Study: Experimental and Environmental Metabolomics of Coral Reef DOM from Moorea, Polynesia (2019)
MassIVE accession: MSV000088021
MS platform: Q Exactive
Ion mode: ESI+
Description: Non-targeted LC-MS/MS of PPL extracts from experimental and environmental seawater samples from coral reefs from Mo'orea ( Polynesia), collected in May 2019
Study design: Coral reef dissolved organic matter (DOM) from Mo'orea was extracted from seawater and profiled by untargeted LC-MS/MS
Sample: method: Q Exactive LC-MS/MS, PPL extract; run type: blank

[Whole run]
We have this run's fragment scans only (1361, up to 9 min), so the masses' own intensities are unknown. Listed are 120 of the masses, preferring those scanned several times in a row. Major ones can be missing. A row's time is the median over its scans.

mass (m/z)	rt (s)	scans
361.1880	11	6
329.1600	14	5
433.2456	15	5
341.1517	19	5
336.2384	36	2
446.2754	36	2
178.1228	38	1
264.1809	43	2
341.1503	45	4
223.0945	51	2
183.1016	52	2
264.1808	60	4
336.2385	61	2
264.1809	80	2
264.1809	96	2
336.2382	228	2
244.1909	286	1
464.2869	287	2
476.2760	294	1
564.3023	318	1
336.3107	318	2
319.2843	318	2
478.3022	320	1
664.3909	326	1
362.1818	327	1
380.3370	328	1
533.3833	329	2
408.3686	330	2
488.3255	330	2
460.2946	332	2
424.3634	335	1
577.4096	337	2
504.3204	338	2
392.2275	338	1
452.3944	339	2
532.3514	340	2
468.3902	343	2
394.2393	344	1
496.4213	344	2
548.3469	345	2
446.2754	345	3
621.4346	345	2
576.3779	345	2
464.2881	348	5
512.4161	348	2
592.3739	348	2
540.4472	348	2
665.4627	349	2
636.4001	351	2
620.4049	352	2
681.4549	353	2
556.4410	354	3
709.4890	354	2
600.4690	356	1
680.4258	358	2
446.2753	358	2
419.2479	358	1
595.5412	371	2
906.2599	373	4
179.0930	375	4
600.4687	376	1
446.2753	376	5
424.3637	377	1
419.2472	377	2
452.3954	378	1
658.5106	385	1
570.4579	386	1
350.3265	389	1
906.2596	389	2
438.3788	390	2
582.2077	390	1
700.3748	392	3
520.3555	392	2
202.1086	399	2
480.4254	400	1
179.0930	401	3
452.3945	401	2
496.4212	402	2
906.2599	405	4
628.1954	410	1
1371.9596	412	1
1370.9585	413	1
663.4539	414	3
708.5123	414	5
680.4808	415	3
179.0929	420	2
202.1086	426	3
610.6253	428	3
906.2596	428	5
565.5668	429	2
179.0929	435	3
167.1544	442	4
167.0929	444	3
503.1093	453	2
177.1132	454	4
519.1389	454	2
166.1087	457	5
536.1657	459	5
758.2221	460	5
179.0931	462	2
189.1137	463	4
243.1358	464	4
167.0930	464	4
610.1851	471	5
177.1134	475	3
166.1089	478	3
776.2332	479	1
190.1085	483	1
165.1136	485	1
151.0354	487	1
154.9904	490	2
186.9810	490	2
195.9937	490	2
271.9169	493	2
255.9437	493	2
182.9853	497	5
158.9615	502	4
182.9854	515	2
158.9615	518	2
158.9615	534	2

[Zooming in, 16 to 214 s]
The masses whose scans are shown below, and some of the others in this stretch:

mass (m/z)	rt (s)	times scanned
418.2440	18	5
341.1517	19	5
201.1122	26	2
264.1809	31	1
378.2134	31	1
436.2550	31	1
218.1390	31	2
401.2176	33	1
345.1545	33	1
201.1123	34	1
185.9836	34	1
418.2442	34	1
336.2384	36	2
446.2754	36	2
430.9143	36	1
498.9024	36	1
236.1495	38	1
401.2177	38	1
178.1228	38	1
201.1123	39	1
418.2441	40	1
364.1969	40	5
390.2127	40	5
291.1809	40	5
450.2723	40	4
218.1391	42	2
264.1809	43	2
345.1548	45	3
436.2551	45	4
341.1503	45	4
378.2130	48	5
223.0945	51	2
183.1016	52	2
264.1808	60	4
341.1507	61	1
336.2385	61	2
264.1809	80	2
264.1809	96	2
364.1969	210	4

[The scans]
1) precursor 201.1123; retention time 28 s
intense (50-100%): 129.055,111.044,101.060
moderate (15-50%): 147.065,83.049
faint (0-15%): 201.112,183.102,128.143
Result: Ion formula C10H17O4+; adduct and structure open. Possibly formed in the source. (p = 1.00).
Assigned peaks:
m/z 83.049 C5H7O+
m/z 101.060 C5H9O2+
m/z 111.044 C6H7O2+ (loss of C4H10O2)
m/z 183.102 C10H15O3+ (loss of H2O)
m/z 201.112 precursor

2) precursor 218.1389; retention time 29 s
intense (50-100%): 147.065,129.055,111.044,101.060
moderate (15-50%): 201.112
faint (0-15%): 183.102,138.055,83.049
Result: Ion formula C10H20NO4+; adduct and structure open. (p = 1.00).
Assigned peaks:
m/z 83.049 C5H7O+
m/z 101.060 C5H9O2+
m/z 111.044 C6H7O2+
m/z 183.102 C10H15O3+ (loss of H2O + NH3)
m/z 201.112 C10H17O4+ (loss of NH3)

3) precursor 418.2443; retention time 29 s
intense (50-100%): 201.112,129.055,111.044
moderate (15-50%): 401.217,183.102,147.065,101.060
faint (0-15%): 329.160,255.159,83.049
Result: Tentative: (AA-BD)2 cylic (C20H32O8, [M+NH4]+), C1CCCOC(=O)CCCCC(=O)OCCCCOC(=O)CCCCC(=O)O1, or a close isomer.
Assigned peaks:
m/z 83.049 C5H7O+
m/z 101.060 C5H9O2+
m/z 111.044 C6H7O2+
m/z 183.102 C10H15O3+
m/z 201.112 C10H17O4+
m/z 255.159 C14H23O4+
m/z 401.217 C20H33O8+ (loss of NH3)

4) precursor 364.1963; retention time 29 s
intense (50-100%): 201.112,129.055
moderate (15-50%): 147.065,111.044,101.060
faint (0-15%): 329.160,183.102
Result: Ion C16H30NO8+, likely [M+NH4]+ of C16H26O8; structure open. (p = 1.00).
Candidates for C16H26O8 [M+NH4]+, with the chance of each:
6-[4-(5-carboxypentanoyloxy)butoxy]-6-oxohexanoic acid, O=C(O)CCCCC(=O)OCCCCOC(=O)CCCCC(=O)O 61%
6-[3-(5-carboxypentanoyloxy)butoxy]-6-oxohexanoic acid, CC(CCOC(=O)CCCCC(=O)O)OC(=O)CCCCC(=O)O 15%
other 24%
Assigned peaks:
m/z 101.060 C5H9O2+
m/z 111.044 C6H7O2+
m/z 183.102 C10H15O3+
m/z 201.112 C10H17O4+
m/z 329.160 C16H25O7+ (loss of H2O + NH3)

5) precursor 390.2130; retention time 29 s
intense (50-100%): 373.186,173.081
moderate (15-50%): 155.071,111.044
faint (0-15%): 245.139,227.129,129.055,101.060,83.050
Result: Ion C18H32NO8+, likely [M+NH4]+ of C18H28O8; structure open. (p = 1.00). Class: Carboxylic acids and derivatives.
Candidates for C18H28O8 [M+NH4]+, with the chance of each:
O=C1CCCCC(=O)OCCOC(=O)CCCCC(=O)OCCCCO1 (in silico) 11%
other 89%
Assigned peaks:
m/z 83.050 C5H7O+
m/z 101.060 C5H9O2+
m/z 111.044 C6H7O2+
m/z 155.071 C8H11O3+
m/z 173.081 C8H13O4+
m/z 227.129 C12H19O4+
m/z 245.139 C12H21O5+
m/z 373.186 C18H29O8+ (loss of NH3)

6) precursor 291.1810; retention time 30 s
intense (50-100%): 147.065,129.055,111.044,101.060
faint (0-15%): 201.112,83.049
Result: Ion C14H27O6+, likely [M+H]+ of C14H26O6; structure open. (p = 0.99). Class: Fatty Acyls.
Assigned peaks:
m/z 83.049 C5H7O+
m/z 101.060 C5H9O2+
m/z 111.044 C6H7O2+
m/z 201.112 C10H17O4+ (loss of C4H10O2)

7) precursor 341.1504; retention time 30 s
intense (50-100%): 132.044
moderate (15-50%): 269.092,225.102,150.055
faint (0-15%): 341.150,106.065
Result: Ion formula C19H21N2O4+; adduct and structure open. (p = 0.99).
Assigned peaks:
m/z 106.065 C7H8N+
m/z 132.044 C8H6NO+
m/z 150.055 C8H8NO2+
m/z 225.102 C14H13N2O+
m/z 269.092 C15H13N2O3+ (loss of C4H8O)
m/z 341.150 precursor

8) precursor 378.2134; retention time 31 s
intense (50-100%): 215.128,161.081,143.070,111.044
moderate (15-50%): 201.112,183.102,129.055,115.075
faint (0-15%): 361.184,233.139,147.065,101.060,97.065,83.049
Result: Ion C17H32NO8+, likely [M+NH4]+ of C17H28O8; structure open. (p = 1.00). Class: Carboxylic acids and derivatives.
Candidates for C17H28O8 [M+NH4]+, with the chance of each:
COC(=O)CCCCC(=O)OCCCCOC(=O)CCCCC(=O)O (in silico) 7%
O=C(O)CCCCCC(=O)OCCCCOC(=O)CCCCC(=O)O (in silico) 4%
other 89%
Assigned peaks:
m/z 83.049 C5H7O+
m/z 97.065 C6H9O+
m/z 101.060 C5H9O2+
m/z 111.044 C6H7O2+
m/z 115.075 C6H11O2+
m/z 143.070 C7H11O3+
m/z 161.081 C7H13O4+
m/z 183.102 C10H15O3+
m/z 201.112 C10H17O4+
m/z 215.128 C11H19O4+
m/z 233.139 C11H21O5+

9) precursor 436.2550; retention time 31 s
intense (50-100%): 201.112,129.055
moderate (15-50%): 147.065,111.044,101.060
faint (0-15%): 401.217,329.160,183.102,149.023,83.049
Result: (AA-BD)2 linear, O=C(O)CCCCC(=O)OCCCCOC(=O)CCCCC(=O)OCCCCO or a close isomer (C20H34O9, [M+NH4]+). (p = 0.99). Class: Hydroxy acids and derivatives.
Candidates for C20H34O9 [M+NH4]+, with the chance of each:
(AA-BD)2 linear, O=C(O)CCCCC(=O)OCCCCOC(=O)CCCCC(=O)OCCCCO 41%
other 59%
Assigned peaks:
m/z 83.049 C5H7O+
m/z 101.060 C5H9O2+
m/z 111.044 C6H7O2+
m/z 149.023 C8H5O3+
m/z 183.102 C10H15O3+
m/z 201.112 C10H17O4+
m/z 401.217 C20H33O8+ (loss of H2O + NH3)

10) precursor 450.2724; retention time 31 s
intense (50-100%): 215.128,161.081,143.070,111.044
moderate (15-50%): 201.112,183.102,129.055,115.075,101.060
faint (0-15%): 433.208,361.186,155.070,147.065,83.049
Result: Ion C21H40NO9+, likely [M+NH4]+ of C21H36O9; structure open. (p = 0.98).
Assigned peaks:
m/z 83.049 C5H7O+
m/z 101.060 C5H9O2+
m/z 111.044 C6H7O2+
m/z 115.075 C6H11O2+
m/z 143.070 C7H11O3+
m/z 155.070 C8H11O3+
m/z 161.081 C7H13O4+
m/z 183.102 C10H15O3+
m/z 201.112 C10H17O4+
m/z 215.128 C11H19O4+
m/z 361.186 C17H29O8+ (loss of C4H11NO)

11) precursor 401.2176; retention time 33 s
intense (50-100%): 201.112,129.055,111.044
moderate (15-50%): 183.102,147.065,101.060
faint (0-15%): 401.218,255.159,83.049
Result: Ion formula C20H33O8+; adduct and structure open. (p = 1.00). Class: Carboxylic acids and derivatives.
Assigned peaks:
m/z 83.049 C5H7O+
m/z 101.060 C5H9O2+
m/z 111.044 C6H7O2+
m/z 183.102 C10H15O3+
m/z 201.112 C10H17O4+
m/z 255.159 C14H23O4+
m/z 401.218 precursor

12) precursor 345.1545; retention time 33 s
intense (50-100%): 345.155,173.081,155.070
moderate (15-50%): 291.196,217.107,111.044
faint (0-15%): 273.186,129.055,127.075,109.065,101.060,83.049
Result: Ion formula C16H25O8+; adduct and structure open. (p = 0.92).
Assigned peaks:
m/z 83.049 C5H7O+
m/z 101.060 C5H9O2+
m/z 109.065 C7H9O+
m/z 111.044 C6H7O2+
m/z 127.075 C7H11O2+
m/z 155.070 C8H11O3+
m/z 173.081 C8H13O4+
m/z 217.107 C10H17O5+
m/z 345.155 precursor

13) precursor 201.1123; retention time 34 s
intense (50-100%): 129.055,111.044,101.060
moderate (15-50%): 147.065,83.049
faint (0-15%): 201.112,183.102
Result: Ion formula C10H17O4+; adduct and structure open. Possibly formed in the source. (p = 1.00).
Assigned peaks:
m/z 83.049 C5H7O+
m/z 101.060 C5H9O2+
m/z 111.044 C6H7O2+ (loss of C4H10O2)
m/z 183.102 C10H15O3+ (loss of H2O)
m/z 201.112 precursor

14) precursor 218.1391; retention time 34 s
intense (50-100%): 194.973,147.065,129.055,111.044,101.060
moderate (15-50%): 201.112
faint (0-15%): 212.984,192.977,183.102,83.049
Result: Ion formula C10H20NO4+; adduct and structure open. (p = 0.97).
Assigned peaks:
m/z 83.049 C5H7O+
m/z 101.060 C5H9O2+
m/z 111.044 C6H7O2+
m/z 183.102 C10H15O3+ (loss of H2O + NH3)
m/z 201.112 C10H17O4+ (loss of NH3)

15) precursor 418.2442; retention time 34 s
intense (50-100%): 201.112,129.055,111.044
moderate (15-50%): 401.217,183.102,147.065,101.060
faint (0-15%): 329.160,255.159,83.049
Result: [M+NH4]+ of C20H32O8. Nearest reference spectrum (AA-BD)2 cylic, C1CCCC(=O)OCCCCOC(=O)CCCCC(=O)OCCCCOC1=O; the fit is partial, so an isomer is as likely.
Assigned peaks:
m/z 83.049 C5H7O+
m/z 101.060 C5H9O2+
m/z 111.044 C6H7O2+
m/z 183.102 C10H15O3+
m/z 201.112 C10H17O4+
m/z 255.159 C14H23O4+
m/z 401.217 C20H33O8+ (loss of NH3)

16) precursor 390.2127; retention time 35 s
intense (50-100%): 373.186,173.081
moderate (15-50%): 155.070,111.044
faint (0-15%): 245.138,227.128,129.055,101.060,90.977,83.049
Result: Ion C18H32NO8+, likely [M+NH4]+ of C18H28O8; structure open. (p = 1.00).
Candidates for C18H28O8 [M+NH4]+, with the chance of each:
O=C1CCCCC(=O)OCCOC(=O)CCCCC(=O)OCCCCO1 (in silico) 11%
other 89%
Assigned peaks:
m/z 83.049 C5H7O+
m/z 101.060 C5H9O2+
m/z 111.044 C6H7O2+
m/z 155.070 C8H11O3+
m/z 173.081 C8H13O4+
m/z 227.128 C12H19O4+
m/z 245.138 C12H21O5+
m/z 373.186 C18H29O8+ (loss of NH3)

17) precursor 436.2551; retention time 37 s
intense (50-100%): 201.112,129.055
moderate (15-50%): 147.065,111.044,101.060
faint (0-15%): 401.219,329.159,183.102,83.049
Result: (AA-BD)2 linear, O=C(O)CCCCC(=O)OCCCCOC(=O)CCCCC(=O)OCCCCO or a close isomer (C20H34O9, [M+NH4]+). (p = 0.99).
Candidates for C20H34O9 [M+NH4]+, with the chance of each:
(AA-BD)2 linear, O=C(O)CCCCC(=O)OCCCCOC(=O)CCCCC(=O)OCCCCO 41%
other 59%
Assigned peaks:
m/z 83.049 C5H7O+
m/z 101.060 C5H9O2+
m/z 111.044 C6H7O2+
m/z 183.102 C10H15O3+
m/z 201.112 C10H17O4+

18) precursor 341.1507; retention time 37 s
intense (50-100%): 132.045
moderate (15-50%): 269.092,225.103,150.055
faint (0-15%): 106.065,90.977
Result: Ion formula C19H21N2O4+; adduct and structure open. (p = 0.99).
Assigned peaks:
m/z 106.065 C7H8N+
m/z 132.045 C8H6NO+
m/z 150.055 C8H8NO2+
m/z 225.103 C14H13N2O+
m/z 269.092 C15H13N2O3+ (loss of C4H8O)

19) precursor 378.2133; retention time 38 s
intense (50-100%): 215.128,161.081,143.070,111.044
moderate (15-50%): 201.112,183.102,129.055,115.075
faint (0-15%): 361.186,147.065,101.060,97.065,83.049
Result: Ion C17H32NO8+, likely [M+NH4]+ of C17H28O8; structure open. (p = 1.00). Class: Carboxylic acids and derivatives.
Candidates for C17H28O8 [M+NH4]+, with the chance of each:
COC(=O)CCCCC(=O)OCCCCOC(=O)CCCCC(=O)O (in silico) 7%
O=C(O)CCCCCC(=O)OCCCCOC(=O)CCCCC(=O)O (in silico) 4%
other 89%
Assigned peaks:
m/z 83.049 C5H7O+
m/z 97.065 C6H9O+
m/z 101.060 C5H9O2+
m/z 111.044 C6H7O2+
m/z 115.075 C6H11O2+
m/z 143.070 C7H11O3+
m/z 161.081 C7H13O4+
m/z 183.102 C10H15O3+
m/z 201.112 C10H17O4+
m/z 215.128 C11H19O4+
m/z 361.186 C17H29O8+ (loss of NH3)

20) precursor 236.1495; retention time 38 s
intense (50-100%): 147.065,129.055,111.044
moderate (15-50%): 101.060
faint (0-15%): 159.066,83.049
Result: Ion formula C10H22NO5+; adduct and structure open. (p = 1.00).
Assigned peaks:
m/z 83.049 C5H7O+
m/z 101.060 C5H9O2+
m/z 111.044 C6H7O2+
m/z 159.066 C7H11O4+

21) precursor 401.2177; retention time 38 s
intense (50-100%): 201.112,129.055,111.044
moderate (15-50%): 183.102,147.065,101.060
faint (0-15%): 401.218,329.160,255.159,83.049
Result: Ion formula C20H33O8+; adduct and structure open. (p = 1.00). Class: Carboxylic acids and derivatives.
Assigned peaks:
m/z 83.049 C5H7O+
m/z 101.060 C5H9O2+
m/z 111.044 C6H7O2+
m/z 183.102 C10H15O3+
m/z 201.112 C10H17O4+
m/z 255.159 C14H23O4+
m/z 329.160 C16H25O7+ (loss of C4H8O)
m/z 401.218 precursor

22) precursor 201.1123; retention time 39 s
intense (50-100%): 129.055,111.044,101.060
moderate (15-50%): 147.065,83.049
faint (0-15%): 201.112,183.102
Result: Ion formula C10H17O4+; adduct and structure open. Possibly formed in the source. (p = 1.00).
Assigned peaks:
m/z 83.049 C5H7O+
m/z 101.060 C5H9O2+
m/z 111.044 C6H7O2+ (loss of C4H10O2)
m/z 183.102 C10H15O3+ (loss of H2O)
m/z 201.112 precursor

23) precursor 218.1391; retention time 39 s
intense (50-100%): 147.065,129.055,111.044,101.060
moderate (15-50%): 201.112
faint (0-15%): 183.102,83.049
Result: Ion formula C10H20NO4+; adduct and structure open. (p = 1.00).
Assigned peaks:
m/z 83.049 C5H7O+
m/z 101.060 C5H9O2+
m/z 111.044 C6H7O2+
m/z 183.102 C10H15O3+ (loss of H2O + NH3)
m/z 201.112 C10H17O4+ (loss of NH3)

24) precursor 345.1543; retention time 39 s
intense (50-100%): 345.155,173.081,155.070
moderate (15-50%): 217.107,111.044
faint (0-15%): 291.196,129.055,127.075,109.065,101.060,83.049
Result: Ion formula C16H25O8+; adduct and structure open. (p = 0.99).
Assigned peaks:
m/z 83.049 C5H7O+
m/z 101.060 C5H9O2+
m/z 109.065 C7H9O+
m/z 111.044 C6H7O2+
m/z 127.075 C7H11O2+
m/z 155.070 C8H11O3+
m/z 173.081 C8H13O4+
m/z 217.107 C10H17O5+
m/z 345.155 precursor

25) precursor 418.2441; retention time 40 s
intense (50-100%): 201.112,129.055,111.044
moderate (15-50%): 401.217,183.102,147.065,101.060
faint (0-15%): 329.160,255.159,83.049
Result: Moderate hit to (AA-BD)2 cylic, O=C1CCCCC(=O)OCCCCOC(=O)CCCCC(=O)OCCCCO1; C20H32O8 as [M+NH4]+. The formula is firmer than the structure.
Assigned peaks:
m/z 83.049 C5H7O+
m/z 101.060 C5H9O2+
m/z 111.044 C6H7O2+
m/z 183.102 C10H15O3+
m/z 201.112 C10H17O4+
m/z 255.159 C14H23O4+
m/z 401.217 C20H33O8+ (loss of NH3)

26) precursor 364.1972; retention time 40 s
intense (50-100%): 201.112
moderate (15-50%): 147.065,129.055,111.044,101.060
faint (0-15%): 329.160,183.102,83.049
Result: Ion C16H30NO8+, likely [M+NH4]+ of C16H26O8; structure open. (p = 1.00). Class: Carboxylic acids and derivatives.
Candidates for C16H26O8 [M+NH4]+, with the chance of each:
6-[4-(5-carboxypentanoyloxy)butoxy]-6-oxohexanoic acid, O=C(O)CCCCC(=O)OCCCCOC(=O)CCCCC(=O)O 61%
6-[3-(5-carboxypentanoyloxy)butoxy]-6-oxohexanoic acid, CC(CCOC(=O)CCCCC(=O)O)OC(=O)CCCCC(=O)O 15%
other 24%
Assigned peaks:
m/z 83.049 C5H7O+
m/z 101.060 C5H9O2+
m/z 111.044 C6H7O2+
m/z 183.102 C10H15O3+
m/z 201.112 C10H17O4+
m/z 329.160 C16H25O7+ (loss of H2O + NH3)

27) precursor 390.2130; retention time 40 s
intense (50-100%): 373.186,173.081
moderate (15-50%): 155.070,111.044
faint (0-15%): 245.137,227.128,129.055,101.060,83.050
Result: Ion C18H32NO8+, likely [M+NH4]+ of C18H28O8; structure open. (p = 1.00).
Candidates for C18H28O8 [M+NH4]+, with the chance of each:
O=C1CCCCC(=O)OCCOC(=O)CCCCC(=O)OCCCCO1 (in silico) 11%
other 89%
Assigned peaks:
m/z 83.050 C5H7O+
m/z 101.060 C5H9O2+
m/z 111.044 C6H7O2+
m/z 155.070 C8H11O3+
m/z 173.081 C8H13O4+
m/z 227.128 C12H19O4+
m/z 373.186 C18H29O8+ (loss of NH3)

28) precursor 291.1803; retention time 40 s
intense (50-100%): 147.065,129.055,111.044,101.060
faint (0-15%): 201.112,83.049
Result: Ion C14H27O6+, likely [M+H]+ of C14H26O6; structure open. (p = 0.99). Class: Fatty Acyls.
Assigned peaks:
m/z 83.049 C5H7O+
m/z 101.060 C5H9O2+
m/z 111.044 C6H7O2+
m/z 201.112 C10H17O4+ (loss of C4H10O2)

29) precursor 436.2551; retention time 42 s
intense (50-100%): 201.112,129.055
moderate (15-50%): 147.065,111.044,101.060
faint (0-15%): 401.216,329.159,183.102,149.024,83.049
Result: (AA-BD)2 linear, O=C(O)CCCCC(=O)OCCCCOC(=O)CCCCC(=O)OCCCCO or a close isomer (C20H34O9, [M+NH4]+). (p = 0.99). Class: Hydroxy acids and derivatives.
Candidates for C20H34O9 [M+NH4]+, with the chance of each:
(AA-BD)2 linear, O=C(O)CCCCC(=O)OCCCCOC(=O)CCCCC(=O)OCCCCO 41%
other 59%
Assigned peaks:
m/z 83.049 C5H7O+
m/z 101.060 C5H9O2+
m/z 111.044 C6H7O2+
m/z 149.024 C8H5O3+
m/z 183.102 C10H15O3+
m/z 201.112 C10H17O4+
m/z 401.216 C20H33O8+ (loss of H2O + NH3)

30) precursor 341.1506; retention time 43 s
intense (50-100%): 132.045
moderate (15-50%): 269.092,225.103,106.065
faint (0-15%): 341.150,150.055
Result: Ion formula C19H21N2O4+; adduct and structure open. (p = 0.99).
Assigned peaks:
m/z 106.065 C7H8N+
m/z 132.045 C8H6NO+
m/z 150.055 C8H8NO2+
m/z 225.103 C14H13N2O+
m/z 269.092 C15H13N2O3+ (loss of C4H8O)
m/z 341.150 precursor

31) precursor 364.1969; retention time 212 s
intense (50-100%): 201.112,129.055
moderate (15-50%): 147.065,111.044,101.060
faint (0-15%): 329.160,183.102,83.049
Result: Ion C16H30NO8+, likely [M+NH4]+ of C16H26O8; structure open. (p = 1.00).
Candidates for C16H26O8 [M+NH4]+, with the chance of each:
6-[4-(5-carboxypentanoyloxy)butoxy]-6-oxohexanoic acid, O=C(O)CCCCC(=O)OCCCCOC(=O)CCCCC(=O)O 61%
6-[3-(5-carboxypentanoyloxy)butoxy]-6-oxohexanoic acid, CC(CCOC(=O)CCCCC(=O)O)OC(=O)CCCCC(=O)O 15%
other 24%
Assigned peaks:
m/z 83.049 C5H7O+
m/z 101.060 C5H9O2+
m/z 111.044 C6H7O2+
m/z 183.102 C10H15O3+
m/z 201.112 C10H17O4+
m/z 329.160 C16H25O7+ (loss of H2O + NH3)

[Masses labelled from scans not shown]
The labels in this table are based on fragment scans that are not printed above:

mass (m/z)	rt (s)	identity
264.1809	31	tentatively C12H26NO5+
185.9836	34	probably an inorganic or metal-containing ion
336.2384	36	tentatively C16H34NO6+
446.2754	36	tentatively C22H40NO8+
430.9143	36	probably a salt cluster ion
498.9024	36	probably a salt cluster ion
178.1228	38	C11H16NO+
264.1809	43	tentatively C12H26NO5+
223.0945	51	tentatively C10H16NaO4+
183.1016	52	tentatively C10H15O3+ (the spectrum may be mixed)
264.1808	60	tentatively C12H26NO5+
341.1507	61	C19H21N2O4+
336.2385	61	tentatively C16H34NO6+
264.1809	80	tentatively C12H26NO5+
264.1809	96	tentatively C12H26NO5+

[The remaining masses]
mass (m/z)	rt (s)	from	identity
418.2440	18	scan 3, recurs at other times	tentatively (AA-BD)2 cylic or an isomer, C20H32O8 [M+NH4]+, usually a lab contaminant (perhaps background, or a peak's tail)
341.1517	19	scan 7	C19H21N2O4+
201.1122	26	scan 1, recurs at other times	C10H17O4+ (perhaps background, or a peak's tail)
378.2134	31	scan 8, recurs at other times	probably C17H28O8 [M+NH4]+ (perhaps background, or a peak's tail)
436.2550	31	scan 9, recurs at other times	(AA-BD)2 linear or an isomer, C20H34O9 [M+NH4]+, usually a lab contaminant (perhaps background, or a peak's tail)
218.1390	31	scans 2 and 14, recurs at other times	C10H20NO4+ (perhaps background, or a peak's tail)
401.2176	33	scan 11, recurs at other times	C20H33O8+ (perhaps background, or a peak's tail)
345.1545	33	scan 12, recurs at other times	C16H25O8+ (perhaps background, or a peak's tail)
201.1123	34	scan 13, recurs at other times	C10H17O4+ (perhaps background, or a peak's tail)
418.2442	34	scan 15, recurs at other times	tentatively (AA-BD)2 cylic or an isomer, C20H32O8 [M+NH4]+, usually a lab contaminant (perhaps background, or a peak's tail)
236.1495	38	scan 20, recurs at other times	C10H22NO5+ (perhaps background, or a peak's tail)
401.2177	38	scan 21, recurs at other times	C20H33O8+ (perhaps background, or a peak's tail)
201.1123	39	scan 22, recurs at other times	C10H17O4+ (perhaps background, or a peak's tail)
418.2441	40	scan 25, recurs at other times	tentatively (AA-BD)2 cylic or an isomer, C20H32O8 [M+NH4]+, usually a lab contaminant (perhaps background, or a peak's tail)
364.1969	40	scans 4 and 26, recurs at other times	probably C16H26O8 [M+NH4]+ (perhaps background, or a peak's tail)
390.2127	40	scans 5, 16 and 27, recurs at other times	probably C18H28O8 [M+NH4]+ (perhaps background, or a peak's tail)
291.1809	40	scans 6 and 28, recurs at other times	probably C14H26O6 [M+H]+ (perhaps background, or a peak's tail)
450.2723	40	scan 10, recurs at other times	probably C21H36O9 [M+NH4]+ (perhaps background, or a peak's tail)
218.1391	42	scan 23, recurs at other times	C10H20NO4+ (perhaps background, or a peak's tail)
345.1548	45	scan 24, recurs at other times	C16H25O8+ (perhaps background, or a peak's tail)
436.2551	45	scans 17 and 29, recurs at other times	(AA-BD)2 linear or an isomer, C20H34O9 [M+NH4]+, usually a lab contaminant (perhaps background, or a peak's tail)
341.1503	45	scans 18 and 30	C19H21N2O4+
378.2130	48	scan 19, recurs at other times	probably C17H28O8 [M+NH4]+ (perhaps background, or a peak's tail)
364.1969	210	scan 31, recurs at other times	probably C16H26O8 [M+NH4]+ (perhaps background, or a peak's tail)